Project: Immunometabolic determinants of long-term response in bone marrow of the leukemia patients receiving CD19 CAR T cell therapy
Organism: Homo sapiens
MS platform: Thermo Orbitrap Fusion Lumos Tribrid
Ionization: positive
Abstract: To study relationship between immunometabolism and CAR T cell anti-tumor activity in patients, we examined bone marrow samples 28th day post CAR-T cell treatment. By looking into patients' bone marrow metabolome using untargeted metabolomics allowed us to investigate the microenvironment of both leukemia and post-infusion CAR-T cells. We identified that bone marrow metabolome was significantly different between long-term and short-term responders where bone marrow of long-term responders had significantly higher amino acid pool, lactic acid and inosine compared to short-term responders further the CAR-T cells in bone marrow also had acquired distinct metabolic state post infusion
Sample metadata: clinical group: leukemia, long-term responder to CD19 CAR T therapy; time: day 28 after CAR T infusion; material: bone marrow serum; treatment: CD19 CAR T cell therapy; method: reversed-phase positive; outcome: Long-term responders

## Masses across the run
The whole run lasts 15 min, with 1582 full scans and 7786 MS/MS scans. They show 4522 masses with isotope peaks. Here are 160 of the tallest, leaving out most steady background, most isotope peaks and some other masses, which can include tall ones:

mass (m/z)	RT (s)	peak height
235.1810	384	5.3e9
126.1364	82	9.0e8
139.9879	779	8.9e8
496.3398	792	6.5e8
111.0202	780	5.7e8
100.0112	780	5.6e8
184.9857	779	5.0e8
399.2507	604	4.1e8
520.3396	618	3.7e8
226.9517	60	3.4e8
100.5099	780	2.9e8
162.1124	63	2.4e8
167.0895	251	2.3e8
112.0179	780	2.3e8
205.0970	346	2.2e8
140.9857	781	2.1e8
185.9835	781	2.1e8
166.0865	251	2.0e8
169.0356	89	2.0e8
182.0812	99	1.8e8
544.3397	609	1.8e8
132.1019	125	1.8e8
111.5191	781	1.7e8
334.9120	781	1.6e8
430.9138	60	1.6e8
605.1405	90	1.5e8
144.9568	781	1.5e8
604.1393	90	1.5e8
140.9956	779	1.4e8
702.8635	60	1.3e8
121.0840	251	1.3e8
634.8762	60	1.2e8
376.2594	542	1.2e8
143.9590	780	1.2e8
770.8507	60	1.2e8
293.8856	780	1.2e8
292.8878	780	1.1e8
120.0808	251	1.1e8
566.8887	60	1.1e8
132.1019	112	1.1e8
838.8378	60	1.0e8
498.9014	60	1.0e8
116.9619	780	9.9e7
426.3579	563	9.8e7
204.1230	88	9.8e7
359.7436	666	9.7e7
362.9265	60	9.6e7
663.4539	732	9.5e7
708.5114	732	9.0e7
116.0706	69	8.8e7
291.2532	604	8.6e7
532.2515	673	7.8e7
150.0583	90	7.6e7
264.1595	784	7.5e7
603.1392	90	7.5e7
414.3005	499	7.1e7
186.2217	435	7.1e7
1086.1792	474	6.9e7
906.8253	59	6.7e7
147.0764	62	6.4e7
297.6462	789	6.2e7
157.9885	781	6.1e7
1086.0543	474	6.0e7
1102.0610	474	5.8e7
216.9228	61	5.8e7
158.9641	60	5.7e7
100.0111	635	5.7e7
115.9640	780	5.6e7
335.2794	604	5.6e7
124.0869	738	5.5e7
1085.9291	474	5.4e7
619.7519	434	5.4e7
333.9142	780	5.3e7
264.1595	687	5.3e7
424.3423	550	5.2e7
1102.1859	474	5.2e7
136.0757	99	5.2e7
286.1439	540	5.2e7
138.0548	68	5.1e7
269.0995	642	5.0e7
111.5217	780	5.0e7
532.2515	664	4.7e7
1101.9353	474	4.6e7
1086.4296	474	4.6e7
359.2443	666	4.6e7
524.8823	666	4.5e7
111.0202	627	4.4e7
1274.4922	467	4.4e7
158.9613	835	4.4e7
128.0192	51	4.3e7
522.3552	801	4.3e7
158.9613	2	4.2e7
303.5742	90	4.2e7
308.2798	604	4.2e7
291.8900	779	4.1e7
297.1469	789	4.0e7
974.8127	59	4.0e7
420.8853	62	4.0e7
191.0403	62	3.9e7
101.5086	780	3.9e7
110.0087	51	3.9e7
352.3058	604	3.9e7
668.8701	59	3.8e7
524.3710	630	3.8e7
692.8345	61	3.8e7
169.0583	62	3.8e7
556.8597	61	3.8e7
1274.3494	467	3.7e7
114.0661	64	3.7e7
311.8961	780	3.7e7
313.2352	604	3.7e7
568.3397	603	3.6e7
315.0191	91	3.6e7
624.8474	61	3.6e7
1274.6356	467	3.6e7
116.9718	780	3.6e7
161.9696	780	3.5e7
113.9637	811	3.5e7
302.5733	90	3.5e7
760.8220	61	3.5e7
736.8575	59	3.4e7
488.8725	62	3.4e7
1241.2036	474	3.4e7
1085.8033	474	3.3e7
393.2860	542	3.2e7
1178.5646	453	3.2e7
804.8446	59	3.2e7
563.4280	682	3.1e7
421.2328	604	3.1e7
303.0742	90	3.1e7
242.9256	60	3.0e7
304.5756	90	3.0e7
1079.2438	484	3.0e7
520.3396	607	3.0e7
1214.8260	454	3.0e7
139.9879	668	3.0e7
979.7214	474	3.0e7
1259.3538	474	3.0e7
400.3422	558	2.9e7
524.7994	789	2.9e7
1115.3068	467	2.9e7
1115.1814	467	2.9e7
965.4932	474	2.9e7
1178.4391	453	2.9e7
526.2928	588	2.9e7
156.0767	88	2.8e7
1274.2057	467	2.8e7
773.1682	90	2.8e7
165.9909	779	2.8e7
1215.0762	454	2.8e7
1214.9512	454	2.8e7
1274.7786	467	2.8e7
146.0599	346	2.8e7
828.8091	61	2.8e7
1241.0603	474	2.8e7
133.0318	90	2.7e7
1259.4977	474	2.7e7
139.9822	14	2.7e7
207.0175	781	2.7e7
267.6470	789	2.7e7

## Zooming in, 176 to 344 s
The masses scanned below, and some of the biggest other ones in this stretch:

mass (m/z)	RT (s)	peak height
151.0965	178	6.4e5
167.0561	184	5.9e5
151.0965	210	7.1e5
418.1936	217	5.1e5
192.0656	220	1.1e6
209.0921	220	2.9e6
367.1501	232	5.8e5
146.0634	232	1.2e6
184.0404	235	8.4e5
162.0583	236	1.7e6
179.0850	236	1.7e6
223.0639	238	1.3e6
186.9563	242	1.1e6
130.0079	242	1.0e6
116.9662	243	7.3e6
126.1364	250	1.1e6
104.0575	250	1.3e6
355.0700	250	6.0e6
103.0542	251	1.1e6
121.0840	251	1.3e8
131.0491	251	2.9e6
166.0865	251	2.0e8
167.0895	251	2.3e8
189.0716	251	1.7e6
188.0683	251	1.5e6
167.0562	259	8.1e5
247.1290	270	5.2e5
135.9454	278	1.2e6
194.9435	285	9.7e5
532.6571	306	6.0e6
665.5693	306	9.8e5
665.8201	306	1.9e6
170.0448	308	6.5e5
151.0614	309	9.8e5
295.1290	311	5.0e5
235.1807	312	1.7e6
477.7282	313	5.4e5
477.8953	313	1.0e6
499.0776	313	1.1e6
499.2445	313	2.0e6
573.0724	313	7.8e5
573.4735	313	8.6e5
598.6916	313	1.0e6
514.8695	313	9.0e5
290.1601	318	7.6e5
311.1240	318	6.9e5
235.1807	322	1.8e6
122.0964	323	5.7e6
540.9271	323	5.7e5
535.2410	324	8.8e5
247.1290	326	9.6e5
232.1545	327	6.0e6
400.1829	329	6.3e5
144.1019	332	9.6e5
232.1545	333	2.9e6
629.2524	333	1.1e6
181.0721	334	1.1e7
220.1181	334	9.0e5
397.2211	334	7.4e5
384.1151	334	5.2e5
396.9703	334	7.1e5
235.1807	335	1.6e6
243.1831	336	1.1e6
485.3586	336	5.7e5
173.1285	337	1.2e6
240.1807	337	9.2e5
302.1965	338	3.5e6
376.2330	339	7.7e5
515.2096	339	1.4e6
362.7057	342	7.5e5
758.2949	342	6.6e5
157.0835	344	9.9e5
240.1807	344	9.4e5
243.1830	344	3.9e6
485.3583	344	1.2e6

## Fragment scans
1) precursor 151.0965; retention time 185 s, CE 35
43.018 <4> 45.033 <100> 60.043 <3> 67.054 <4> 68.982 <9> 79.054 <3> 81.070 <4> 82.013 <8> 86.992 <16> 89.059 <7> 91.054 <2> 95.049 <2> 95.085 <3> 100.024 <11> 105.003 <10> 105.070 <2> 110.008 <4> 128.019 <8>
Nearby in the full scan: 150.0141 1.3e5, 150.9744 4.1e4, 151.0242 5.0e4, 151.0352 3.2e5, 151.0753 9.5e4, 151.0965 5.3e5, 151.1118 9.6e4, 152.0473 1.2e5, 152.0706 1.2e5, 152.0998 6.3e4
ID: C6H15O4+; most likely C6H14O4 as [M+H]+. No structure assigned. Likely class: Organooxygen compounds.
Peaks:
  43.018 C2H3O+
  45.033 C2H5O+
  89.059 C4H9O2+ loss of C2H6O2
Ranked candidates for C6H14O4 [M+H]+:
  Triethylene glycol, OCCOCCOCCO, p=62%
  none of these, p=38%

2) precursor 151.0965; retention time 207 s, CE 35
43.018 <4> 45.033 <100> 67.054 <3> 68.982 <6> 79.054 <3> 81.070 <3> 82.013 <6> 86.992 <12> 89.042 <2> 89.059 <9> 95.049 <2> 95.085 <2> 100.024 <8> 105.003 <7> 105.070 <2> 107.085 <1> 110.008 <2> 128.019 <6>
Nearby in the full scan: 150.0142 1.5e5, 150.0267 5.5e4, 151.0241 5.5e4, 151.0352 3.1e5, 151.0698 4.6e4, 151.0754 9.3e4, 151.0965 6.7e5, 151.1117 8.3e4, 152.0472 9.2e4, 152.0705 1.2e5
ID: C6H15O4+; most likely C6H14O4 as [M+H]+. No structure assigned.
Peaks:
  45.033 C2H5O+
  89.059 C4H9O2+ loss of C2H6O2
Ranked candidates for C6H14O4 [M+H]+:
  Triethylene glycol, OCCOCCOCCO, p=62%
  none of these, p=38%

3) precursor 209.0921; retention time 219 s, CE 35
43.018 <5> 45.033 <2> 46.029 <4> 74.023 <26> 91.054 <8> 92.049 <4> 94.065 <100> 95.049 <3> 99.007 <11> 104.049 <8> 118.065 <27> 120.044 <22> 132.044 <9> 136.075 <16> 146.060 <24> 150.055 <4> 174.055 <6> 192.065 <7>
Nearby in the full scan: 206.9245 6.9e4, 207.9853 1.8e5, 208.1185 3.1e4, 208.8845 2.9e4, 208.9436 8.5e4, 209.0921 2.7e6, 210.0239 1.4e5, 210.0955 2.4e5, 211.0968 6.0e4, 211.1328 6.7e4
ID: [M+H]+, C10H12N2O3, Nc1ccccc1C(=O)CC(N)C(=O)O, Kynurenine [level 2] A positional isomer or stereoisomer could give the same spectrum.
Peaks:
  43.018 C2H3O+
  46.029 CH4NO+
  74.023 C2H4NO2+
  91.054 C7H7+
  92.049 C6H6N+ (*c1ccccc1N)
  94.065 C6H8N+ (*c1ccccc1N)
  99.007 C4H3O3+
  104.049 C7H6N+
  118.065 C8H8N+ loss of C2H5NO3
  120.044 C7H6NO+ (*C(=O)c1ccccc1N)
  132.044 C8H6NO+ loss of C2H7NO2
  136.075 C8H10NO+ (*CC(=O)c1ccccc1N)
  146.060 C9H8NO+ loss of CH5NO2
  150.055 C8H8NO2+ loss of C2H5NO
  174.055 C10H8NO2+ loss of H2O + NH3
  192.065 C10H10NO3+ loss of NH3

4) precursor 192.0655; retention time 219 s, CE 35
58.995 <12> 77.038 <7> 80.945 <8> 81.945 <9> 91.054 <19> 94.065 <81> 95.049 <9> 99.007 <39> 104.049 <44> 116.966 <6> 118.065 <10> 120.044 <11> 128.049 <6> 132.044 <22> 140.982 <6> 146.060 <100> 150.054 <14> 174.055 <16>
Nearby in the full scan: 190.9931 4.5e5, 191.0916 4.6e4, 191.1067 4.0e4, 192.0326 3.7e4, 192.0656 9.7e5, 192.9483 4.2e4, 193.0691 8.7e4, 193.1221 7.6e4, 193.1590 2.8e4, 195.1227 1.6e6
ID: Comes out with scan 3, and together they fit one molecule, C10H12N2O3, as [M+H]+ there and [M+H-NH3]+ here. The ion is then C10H10NO3+.
Peaks:
  77.038 C6H5+
  91.054 C7H7+
  94.065 C6H8N+ loss of C4H2O3
  95.049 C6H7O+ loss of C4H3NO2
  99.007 C4H3O3+ loss of C6H7N
  104.049 C7H6N+ loss of C3H4O3
  118.065 C8H8N+ loss of C2H2O3
  120.044 C7H6NO+ loss of C3H4O2
  128.049 C9H6N+ loss of CH2O2 + H2O
  132.044 C8H6NO+ loss of C2H4O2
  146.060 C9H8NO+ loss of CH2O2
  150.054 C8H8NO2+ loss of C2H2O
  174.055 C10H8NO2+ loss of H2O

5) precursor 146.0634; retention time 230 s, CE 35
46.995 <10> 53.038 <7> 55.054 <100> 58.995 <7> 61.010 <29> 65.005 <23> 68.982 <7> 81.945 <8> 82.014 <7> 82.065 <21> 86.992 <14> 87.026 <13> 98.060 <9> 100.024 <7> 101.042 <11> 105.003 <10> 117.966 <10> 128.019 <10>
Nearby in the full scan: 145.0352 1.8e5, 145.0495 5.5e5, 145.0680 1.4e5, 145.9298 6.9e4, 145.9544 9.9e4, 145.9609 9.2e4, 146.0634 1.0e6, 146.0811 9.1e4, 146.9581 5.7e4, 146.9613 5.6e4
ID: Tentatively 5-methylsulfinylpentyl nitrile, C[S+]([O-])CCCCC#N (C6H11NOS, [M+H]+).
Peaks:
  46.995 CH3S+ loss of C5H9NO
  53.038 C4H5+ loss of C2H7NOS
  55.054 C4H7+ loss of C2H5NOS
  58.995 C2H3S+ loss of C4H9NO
  61.010 C2H5S+ loss of C4H7NO
  65.005 CH5OS+ loss of C5H7N
  82.065 C5H8N+ loss of CH4OS
  87.026 C4H7S+ loss of C2H5NO
  98.060 C5H8NO+ loss of CH4S
  101.042 C5H9S+ loss of CH3NO
Ranked candidates for C6H11NOS [M+H]+:
  5-methylsulfinylpentyl nitrile, C[S+]([O-])CCCCC#N, p=62%
  none of these, p=38%

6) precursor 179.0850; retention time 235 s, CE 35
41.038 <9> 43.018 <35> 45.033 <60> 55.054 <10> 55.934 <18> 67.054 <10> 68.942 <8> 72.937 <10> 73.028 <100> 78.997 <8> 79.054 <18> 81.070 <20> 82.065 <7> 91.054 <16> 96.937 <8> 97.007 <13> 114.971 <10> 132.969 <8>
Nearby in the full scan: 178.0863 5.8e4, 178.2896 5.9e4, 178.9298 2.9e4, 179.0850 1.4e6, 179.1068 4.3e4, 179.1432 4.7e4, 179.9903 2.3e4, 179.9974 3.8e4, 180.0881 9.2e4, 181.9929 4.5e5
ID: Ion formula C6H15N2O2S+; adduct and structure open. Another ion of the same compound would help confirm this.
Peaks:
  41.038 C3H5+
  43.018 C2H3O+
  45.033 C2H5O+
  55.054 C4H7+
  67.054 C5H7+
  73.028 C3H5O2+
  79.054 C6H7+
  81.070 C6H9+
  82.065 C5H8N+

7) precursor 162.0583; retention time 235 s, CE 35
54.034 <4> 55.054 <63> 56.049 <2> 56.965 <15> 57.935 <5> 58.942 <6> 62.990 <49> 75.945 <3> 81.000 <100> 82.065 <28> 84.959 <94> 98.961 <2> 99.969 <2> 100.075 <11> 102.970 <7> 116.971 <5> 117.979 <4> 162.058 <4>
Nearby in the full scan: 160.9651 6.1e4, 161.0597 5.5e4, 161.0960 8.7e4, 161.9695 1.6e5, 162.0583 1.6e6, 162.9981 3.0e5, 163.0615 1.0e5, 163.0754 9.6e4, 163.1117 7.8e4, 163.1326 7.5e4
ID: C6H12NO2S+; most likely C6H11NO2S as [M+H]+. No structure assigned. Likely class: Sulfonyls.
Peaks:
  55.054 C4H7+
  62.990 CH3OS+ loss of C5H9NO
  81.000 CH5O2S+ loss of C5H7N
  82.065 C5H8N+ loss of CH4O2S
  100.075 C5H10NO+ loss of CH2OS
  162.058 C6H12NO2S+ precursor
Ranked candidates for C6H11NO2S [M+H]+:
  5-methylsulfonylpentanenitrile, CS(=O)(=O)CCCCC#N, p=24%
  none of these, p=76%

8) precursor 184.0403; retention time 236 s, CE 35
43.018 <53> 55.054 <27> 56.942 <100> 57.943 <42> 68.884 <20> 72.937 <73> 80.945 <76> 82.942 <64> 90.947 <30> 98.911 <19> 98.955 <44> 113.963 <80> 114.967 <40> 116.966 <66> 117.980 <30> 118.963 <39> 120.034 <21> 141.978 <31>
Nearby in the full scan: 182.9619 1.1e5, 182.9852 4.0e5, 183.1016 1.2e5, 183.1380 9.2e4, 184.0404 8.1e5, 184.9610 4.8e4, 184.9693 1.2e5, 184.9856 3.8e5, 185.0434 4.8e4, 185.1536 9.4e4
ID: Comes out with scan 7, and together they fit one molecule, C6H11NO2S, as [M+H]+ there and [M+Na]+ here. That would make the ion C6H11NNaO2S+.

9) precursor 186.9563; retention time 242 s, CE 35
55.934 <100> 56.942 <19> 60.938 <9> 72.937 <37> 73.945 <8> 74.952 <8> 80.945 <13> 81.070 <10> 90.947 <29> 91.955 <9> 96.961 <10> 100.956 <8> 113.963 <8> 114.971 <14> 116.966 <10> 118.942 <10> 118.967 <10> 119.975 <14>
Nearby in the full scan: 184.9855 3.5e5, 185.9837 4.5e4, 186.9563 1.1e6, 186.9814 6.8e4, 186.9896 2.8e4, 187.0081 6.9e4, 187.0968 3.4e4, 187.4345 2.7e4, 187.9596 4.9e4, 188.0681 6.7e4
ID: Likely inorganic or metal-containing ion.

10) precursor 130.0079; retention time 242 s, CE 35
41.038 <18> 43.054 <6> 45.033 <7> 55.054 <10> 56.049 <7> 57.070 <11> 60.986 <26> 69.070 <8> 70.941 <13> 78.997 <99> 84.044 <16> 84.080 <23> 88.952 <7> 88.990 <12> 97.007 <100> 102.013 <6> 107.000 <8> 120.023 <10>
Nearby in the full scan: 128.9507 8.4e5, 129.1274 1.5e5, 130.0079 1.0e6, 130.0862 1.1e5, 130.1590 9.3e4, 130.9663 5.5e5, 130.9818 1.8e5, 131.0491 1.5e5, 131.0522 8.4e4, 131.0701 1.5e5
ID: No confident formula. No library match.

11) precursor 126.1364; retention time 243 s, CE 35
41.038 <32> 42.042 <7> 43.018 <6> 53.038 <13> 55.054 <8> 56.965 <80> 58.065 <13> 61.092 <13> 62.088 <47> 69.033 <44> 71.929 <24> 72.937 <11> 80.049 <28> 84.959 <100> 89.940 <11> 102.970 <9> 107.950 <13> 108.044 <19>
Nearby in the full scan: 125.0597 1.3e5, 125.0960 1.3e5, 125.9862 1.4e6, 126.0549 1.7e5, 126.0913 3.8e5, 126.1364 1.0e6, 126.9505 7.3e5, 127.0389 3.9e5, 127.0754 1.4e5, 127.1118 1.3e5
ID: No confident formula. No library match. The spectrum may be mixed.

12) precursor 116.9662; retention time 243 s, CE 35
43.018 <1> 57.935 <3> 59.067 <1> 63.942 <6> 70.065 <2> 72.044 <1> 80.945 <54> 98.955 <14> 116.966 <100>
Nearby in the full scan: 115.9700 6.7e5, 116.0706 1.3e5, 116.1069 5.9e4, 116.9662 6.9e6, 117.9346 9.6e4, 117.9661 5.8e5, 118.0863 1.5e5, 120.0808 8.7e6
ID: Likely inorganic or metal-containing ion.

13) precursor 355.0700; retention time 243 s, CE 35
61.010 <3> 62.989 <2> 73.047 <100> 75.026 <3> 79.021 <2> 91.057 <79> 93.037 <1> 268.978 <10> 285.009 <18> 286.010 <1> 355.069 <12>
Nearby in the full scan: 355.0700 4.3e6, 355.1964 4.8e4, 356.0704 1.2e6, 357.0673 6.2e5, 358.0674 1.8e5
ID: Likely siloxane background ion.

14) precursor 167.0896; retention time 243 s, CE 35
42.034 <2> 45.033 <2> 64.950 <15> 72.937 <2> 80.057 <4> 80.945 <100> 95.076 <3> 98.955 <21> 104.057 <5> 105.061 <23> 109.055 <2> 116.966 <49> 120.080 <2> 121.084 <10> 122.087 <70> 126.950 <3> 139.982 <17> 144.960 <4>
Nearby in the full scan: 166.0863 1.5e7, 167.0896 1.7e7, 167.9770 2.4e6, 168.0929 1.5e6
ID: Ion formula C9H12NO2+; adduct and structure open. What was isolated is the M+1 isotope of that ion.

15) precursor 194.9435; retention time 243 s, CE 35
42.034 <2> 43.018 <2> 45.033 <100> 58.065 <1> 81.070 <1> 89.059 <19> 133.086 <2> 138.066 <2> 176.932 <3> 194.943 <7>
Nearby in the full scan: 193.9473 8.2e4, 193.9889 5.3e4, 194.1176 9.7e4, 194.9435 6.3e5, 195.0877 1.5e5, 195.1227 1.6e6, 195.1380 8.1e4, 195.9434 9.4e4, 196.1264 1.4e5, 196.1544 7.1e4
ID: Ranked ion formulas (unconfirmed): C6H5Cl2OS+ 0.08. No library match. The spectrum may be mixed.

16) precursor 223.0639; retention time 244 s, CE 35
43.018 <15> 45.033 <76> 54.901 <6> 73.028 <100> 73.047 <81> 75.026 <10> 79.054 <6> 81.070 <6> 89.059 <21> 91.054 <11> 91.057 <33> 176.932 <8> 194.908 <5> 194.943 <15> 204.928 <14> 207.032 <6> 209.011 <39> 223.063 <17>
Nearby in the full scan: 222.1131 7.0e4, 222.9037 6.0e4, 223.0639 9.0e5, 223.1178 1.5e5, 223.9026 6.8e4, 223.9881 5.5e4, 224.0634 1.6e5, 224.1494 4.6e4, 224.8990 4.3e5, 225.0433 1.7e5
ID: Low-mass fragments fit 91.054 C7H7+, 89.059 C4H9O2+, 81.070 C6H9+, 79.054 C6H7+, 73.028 C3H5O2+, 45.033 C2H5O+, 43.018 C2H3O+. Commonly read as 89.059 (polyethylene glycol unit), though other structures fit. No confident formula. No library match.

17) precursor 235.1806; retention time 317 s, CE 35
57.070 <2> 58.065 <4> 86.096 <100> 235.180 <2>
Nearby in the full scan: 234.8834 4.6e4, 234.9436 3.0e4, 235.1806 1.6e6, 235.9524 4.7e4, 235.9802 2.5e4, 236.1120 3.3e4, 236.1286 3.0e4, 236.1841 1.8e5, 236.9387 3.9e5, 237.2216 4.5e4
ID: C14H23N2O+; most likely C14H22N2O as [M+H]+. No structure assigned.
Peaks:
  58.065 C3H8N+
  86.096 C5H12N+
  235.180 C14H23N2O+ precursor

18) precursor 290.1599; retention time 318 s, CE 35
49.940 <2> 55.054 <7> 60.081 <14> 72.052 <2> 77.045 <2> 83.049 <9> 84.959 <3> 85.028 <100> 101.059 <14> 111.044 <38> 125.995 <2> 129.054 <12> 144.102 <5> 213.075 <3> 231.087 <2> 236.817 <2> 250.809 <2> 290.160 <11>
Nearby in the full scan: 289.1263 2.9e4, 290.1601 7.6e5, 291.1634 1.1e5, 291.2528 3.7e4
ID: C13H24NO6+; most likely C13H23NO6 as [M+H]+. No structure assigned.
Peaks:
  55.054 C4H7+
  60.081 C3H10N+
  83.049 C5H7O+
  85.028 C4H5O2+
  101.059 C5H9O2+
  111.044 C6H7O2+
  129.054 C6H9O3+
  144.102 C7H14NO2+
  290.160 C13H24NO6+ precursor

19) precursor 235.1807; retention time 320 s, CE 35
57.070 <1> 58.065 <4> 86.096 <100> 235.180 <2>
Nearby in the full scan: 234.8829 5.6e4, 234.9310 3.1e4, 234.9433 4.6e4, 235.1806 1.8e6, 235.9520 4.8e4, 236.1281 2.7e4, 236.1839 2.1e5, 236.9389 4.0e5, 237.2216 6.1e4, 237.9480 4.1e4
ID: C14H23N2O+; most likely C14H22N2O as [M+H]+. No structure assigned.
Peaks:
  58.065 C3H8N+
  86.096 C5H12N+
  235.180 C14H23N2O+ precursor

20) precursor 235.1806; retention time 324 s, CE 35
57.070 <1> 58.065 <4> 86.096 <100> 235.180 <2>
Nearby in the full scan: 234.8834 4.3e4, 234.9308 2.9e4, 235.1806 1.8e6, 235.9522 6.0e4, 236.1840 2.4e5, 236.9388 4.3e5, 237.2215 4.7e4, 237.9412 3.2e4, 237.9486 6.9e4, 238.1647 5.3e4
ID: C14H23N2O+; most likely C14H22N2O as [M+H]+. No structure assigned.
Peaks:
  58.065 C3H8N+
  86.096 C5H12N+
  235.180 C14H23N2O+ precursor

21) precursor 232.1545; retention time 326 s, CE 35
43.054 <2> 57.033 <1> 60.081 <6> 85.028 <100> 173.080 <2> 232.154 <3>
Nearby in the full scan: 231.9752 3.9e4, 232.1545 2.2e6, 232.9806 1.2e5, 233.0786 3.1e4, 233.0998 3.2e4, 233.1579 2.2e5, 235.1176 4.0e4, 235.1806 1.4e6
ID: Ion formula C11H22NO4+; adduct and structure open.
Peaks:
  60.081 C3H10N+
  85.028 C4H5O2+
  232.154 C11H22NO4+ precursor

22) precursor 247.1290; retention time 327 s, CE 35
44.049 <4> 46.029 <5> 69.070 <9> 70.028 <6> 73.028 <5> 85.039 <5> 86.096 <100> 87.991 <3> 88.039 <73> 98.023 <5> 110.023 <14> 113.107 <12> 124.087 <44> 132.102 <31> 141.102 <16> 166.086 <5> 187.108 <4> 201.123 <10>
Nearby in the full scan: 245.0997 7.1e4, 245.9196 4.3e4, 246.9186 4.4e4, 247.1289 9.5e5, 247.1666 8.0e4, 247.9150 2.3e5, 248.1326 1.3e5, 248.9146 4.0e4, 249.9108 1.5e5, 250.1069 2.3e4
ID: [M+H]+ of C10H18N2O5; a weak lead is aspartylleucine, CC(C)CC(NC(=O)C(N)CC(=O)O)C(=O)O or something close to it.
Peaks:
  44.049 C2H6N+
  46.029 CH4NO+
  69.070 C5H9+
  70.028 C3H4NO+
  73.028 C3H5O2+
  85.039 C3H5N2O+
  86.096 C5H12N+
  88.039 C3H6NO2+
  98.023 C4H4NO2+
  110.023 C5H4NO2+
  113.107 C6H13N2+
  132.102 C6H14NO2+
  141.102 C7H13N2O+
  166.086 C9H12NO2+
  187.108 C8H15N2O3+ loss of C2H4O2
  201.123 C9H17N2O3+ loss of CH2O2

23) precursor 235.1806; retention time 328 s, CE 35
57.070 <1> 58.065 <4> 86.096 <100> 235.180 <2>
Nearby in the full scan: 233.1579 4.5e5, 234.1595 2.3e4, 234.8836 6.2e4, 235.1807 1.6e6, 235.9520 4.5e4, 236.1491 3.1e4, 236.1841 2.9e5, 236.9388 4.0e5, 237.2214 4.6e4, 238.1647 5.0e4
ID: C14H23N2O+; most likely C14H22N2O as [M+H]+. No structure assigned.
Peaks:
  86.096 C5H12N+
  235.180 C14H23N2O+ precursor

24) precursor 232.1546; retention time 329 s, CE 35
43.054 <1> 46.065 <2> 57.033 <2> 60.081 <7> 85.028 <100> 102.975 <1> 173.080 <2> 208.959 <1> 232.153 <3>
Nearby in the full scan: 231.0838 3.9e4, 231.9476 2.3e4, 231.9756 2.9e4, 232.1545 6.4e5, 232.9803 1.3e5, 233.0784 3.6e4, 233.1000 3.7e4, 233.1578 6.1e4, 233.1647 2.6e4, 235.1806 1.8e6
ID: Ion formula C11H22NO4+; adduct and structure open. Likely class: Fatty Acyls.
Peaks:
  60.081 C3H10N+
  85.028 C4H5O2+
  232.153 C11H22NO4+ precursor

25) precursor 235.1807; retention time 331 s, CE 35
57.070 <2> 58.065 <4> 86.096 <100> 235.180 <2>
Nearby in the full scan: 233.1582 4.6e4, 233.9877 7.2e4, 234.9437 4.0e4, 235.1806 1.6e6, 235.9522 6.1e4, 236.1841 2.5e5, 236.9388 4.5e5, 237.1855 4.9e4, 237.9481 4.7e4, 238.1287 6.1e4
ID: C14H23N2O+; most likely C14H22N2O as [M+H]+. No structure assigned.
Peaks:
  86.096 C5H12N+
  235.180 C14H23N2O+ precursor

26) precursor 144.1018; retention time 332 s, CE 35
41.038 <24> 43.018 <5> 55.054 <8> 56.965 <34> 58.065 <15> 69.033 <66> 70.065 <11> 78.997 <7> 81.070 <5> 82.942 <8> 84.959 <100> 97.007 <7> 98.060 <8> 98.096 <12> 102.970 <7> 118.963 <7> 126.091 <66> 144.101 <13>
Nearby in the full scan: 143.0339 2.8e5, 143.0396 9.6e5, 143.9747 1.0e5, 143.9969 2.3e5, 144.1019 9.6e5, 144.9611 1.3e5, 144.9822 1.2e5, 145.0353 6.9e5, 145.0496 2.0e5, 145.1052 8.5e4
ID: Ion formula C7H14NO2+; adduct and structure open.
Peaks:
  41.038 C3H5+
  43.018 C2H3O+
  55.054 C4H7+ loss of C3H7NO2
  58.065 C3H8N+ loss of C4H6O2
  69.033 C4H5O+ loss of C3H9NO
  70.065 C4H8N+ loss of C3H6O2
  81.070 C6H9+ loss of CH5NO2
  98.060 C5H8NO+ loss of C2H6O
  98.096 C6H12N+ loss of CH2O2
  126.091 C7H12NO+ loss of H2O
  144.101 C7H14NO2+ precursor

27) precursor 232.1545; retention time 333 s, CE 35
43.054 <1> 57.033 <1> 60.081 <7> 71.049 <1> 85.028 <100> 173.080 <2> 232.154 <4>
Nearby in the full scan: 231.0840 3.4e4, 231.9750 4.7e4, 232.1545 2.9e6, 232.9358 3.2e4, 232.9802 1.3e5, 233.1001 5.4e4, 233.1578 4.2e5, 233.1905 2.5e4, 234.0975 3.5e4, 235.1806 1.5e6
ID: Ion formula C11H22NO4+; adduct and structure open.
Peaks:
  60.081 C3H10N+
  85.028 C4H5O2+
  232.154 C11H22NO4+ precursor

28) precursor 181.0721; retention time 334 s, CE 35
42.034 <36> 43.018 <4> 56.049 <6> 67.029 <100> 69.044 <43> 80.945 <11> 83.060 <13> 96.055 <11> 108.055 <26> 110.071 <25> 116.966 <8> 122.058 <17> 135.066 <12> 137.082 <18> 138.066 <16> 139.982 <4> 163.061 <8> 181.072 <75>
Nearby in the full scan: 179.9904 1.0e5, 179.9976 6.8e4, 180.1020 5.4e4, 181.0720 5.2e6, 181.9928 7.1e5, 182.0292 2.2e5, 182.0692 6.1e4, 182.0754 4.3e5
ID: C7H8N4O2, seen as [M+H]+. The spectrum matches Theobromine, Cn1cnc2c1c(=O)[nH]c(=O)n2C (MSI level 2).
Peaks:
  42.034 C2H4N+
  56.049 C3H6N+
  67.029 C3H3N2+
  69.044 C3H5N2+
  83.060 C4H7N2+ loss of C3H2N2O2
  96.055 C4H6N3+ loss of C3H3NO2
  108.055 C5H6N3+ loss of C2H3NO2
  110.071 C5H8N3+ loss of C2HNO2
  122.058 C5H6N4+•
  135.066 C6H7N4+ loss of CH2O2
  137.082 C6H9N4+ loss of CO2
  138.066 C6H8N3O+ loss of HNCO
  163.061 C7H7N4O+ loss of H2O
  181.072 C7H9N4O2+ precursor

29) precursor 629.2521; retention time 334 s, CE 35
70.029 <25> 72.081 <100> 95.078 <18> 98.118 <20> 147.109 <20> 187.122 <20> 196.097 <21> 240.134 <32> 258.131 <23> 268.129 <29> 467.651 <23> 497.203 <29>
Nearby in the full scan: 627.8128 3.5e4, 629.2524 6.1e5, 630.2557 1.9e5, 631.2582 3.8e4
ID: Low-mass fragments fit 72.081 C4H10N+, 70.029 C3H4NO+. Ranked ion formulas (unconfirmed): C24H45N4O11S2+ 0.29. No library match.

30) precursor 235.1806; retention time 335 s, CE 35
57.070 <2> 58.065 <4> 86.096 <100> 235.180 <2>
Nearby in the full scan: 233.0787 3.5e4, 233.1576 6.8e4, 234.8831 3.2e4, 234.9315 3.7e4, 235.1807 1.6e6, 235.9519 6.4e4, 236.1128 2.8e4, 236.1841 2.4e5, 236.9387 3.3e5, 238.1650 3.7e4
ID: C14H23N2O+; most likely C14H22N2O as [M+H]+. No structure assigned.
Peaks:
  58.065 C3H8N+
  86.096 C5H12N+
  235.180 C14H23N2O+ precursor

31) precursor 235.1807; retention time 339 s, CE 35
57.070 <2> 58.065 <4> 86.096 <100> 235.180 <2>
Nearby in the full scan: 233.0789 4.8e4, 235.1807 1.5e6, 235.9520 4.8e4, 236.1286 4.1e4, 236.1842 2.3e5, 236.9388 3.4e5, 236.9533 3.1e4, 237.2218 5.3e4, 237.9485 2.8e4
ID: C14H23N2O+; most likely C14H22N2O as [M+H]+. No structure assigned.
Peaks:
  86.096 C5H12N+
  235.180 C14H23N2O+ precursor

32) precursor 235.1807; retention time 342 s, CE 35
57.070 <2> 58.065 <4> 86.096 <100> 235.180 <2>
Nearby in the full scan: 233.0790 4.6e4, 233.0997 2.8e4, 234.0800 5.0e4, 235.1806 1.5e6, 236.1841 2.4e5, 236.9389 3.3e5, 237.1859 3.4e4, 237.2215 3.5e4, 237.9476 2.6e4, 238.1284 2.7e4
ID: C14H23N2O+; most likely C14H22N2O as [M+H]+. No structure assigned.
Peaks:
  58.065 C3H8N+
  86.096 C5H12N+
  235.180 C14H23N2O+ precursor

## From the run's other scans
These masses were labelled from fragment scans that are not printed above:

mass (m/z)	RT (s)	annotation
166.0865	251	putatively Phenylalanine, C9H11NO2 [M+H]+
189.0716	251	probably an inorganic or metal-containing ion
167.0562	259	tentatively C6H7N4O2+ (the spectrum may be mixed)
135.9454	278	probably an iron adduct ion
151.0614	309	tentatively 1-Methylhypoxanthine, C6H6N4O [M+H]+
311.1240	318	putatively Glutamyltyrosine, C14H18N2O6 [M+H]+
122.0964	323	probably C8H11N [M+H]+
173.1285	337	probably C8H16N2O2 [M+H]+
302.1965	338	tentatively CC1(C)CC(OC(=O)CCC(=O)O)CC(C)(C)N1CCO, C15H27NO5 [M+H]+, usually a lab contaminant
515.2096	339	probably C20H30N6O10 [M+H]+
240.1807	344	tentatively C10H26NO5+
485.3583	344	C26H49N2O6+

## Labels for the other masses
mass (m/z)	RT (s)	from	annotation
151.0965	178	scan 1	probably C6H14O4 [M+H]+
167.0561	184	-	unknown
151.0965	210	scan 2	probably C6H14O4 [M+H]+
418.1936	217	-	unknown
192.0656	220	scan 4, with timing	probably [M+H-NH3]+ of the molecule that gives 209.0921 (putatively Kynurenine)
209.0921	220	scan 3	putatively Kynurenine, C10H12N2O3 [M+H]+
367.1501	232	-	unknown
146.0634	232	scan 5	tentatively 5-methylsulfinylpentyl nitrile, C6H11NOS [M+H]+
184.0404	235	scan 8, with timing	probably [M+Na]+ of the molecule that gives 162.0583 (C6H11NO2S)
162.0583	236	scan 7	probably C6H11NO2S [M+H]+
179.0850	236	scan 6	probably C6H15N2O2S+
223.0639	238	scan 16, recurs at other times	unknown (perhaps background, or a peak's tail)
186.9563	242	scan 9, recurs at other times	probably an inorganic or metal-containing ion (perhaps background, or a peak's tail)
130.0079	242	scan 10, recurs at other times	unknown (perhaps background, or a peak's tail)
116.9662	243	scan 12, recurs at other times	probably an inorganic or metal-containing ion (perhaps background, or a peak's tail)
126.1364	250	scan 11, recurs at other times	unknown (perhaps background, or a peak's tail)
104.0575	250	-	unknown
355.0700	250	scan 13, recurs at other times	probably a siloxane background ion (perhaps background, or a peak's tail)
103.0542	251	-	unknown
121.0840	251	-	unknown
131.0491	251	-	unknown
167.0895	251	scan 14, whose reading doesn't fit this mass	unknown
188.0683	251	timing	probably [M+Na]+ of the molecule that gives 166.0865 (putatively Phenylalanine)
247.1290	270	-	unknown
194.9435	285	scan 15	unknown
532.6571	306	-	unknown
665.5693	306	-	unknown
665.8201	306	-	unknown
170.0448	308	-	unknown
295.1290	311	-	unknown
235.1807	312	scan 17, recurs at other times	probably C14H22N2O [M+H]+ (perhaps background, or a peak's tail)
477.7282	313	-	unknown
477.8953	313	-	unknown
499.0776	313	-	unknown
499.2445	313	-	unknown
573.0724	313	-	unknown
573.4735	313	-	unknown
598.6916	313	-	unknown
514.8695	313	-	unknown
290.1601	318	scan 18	probably C13H23NO6 [M+H]+
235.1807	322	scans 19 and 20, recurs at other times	probably C14H22N2O [M+H]+ (perhaps background, or a peak's tail)
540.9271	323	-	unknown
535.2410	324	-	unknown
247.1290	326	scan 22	tentatively aspartylleucine or an isomer, C10H18N2O5 [M+H]+
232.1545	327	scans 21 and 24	C11H22NO4+
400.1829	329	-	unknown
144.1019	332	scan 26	C7H14NO2+
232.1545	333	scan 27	C11H22NO4+
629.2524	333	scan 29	unknown
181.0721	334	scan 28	putatively Theobromine, C7H8N4O2 [M+H]+
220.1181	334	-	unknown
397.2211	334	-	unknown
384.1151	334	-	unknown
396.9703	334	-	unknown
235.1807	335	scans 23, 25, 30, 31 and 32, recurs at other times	probably C14H22N2O [M+H]+ (perhaps background, or a peak's tail)
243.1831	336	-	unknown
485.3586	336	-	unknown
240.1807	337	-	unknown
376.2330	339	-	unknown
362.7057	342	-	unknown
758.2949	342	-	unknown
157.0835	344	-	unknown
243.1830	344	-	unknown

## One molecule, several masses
- At 220 s, 2 masses probably come from one molecule, putatively Kynurenine (C10H12N2O3): 209.0921 [M+H]+ and 192.0656 [M+H-NH3]+.
- At 236 s, 2 masses probably come from one molecule, C6H11NO2S: 162.0583 [M+H]+ and 184.0404 [M+Na]+.
- At 251 s, 2 masses probably come from one molecule, putatively Phenylalanine (C9H11NO2): 166.0865 [M+H]+ and 188.0683 [M+Na]+.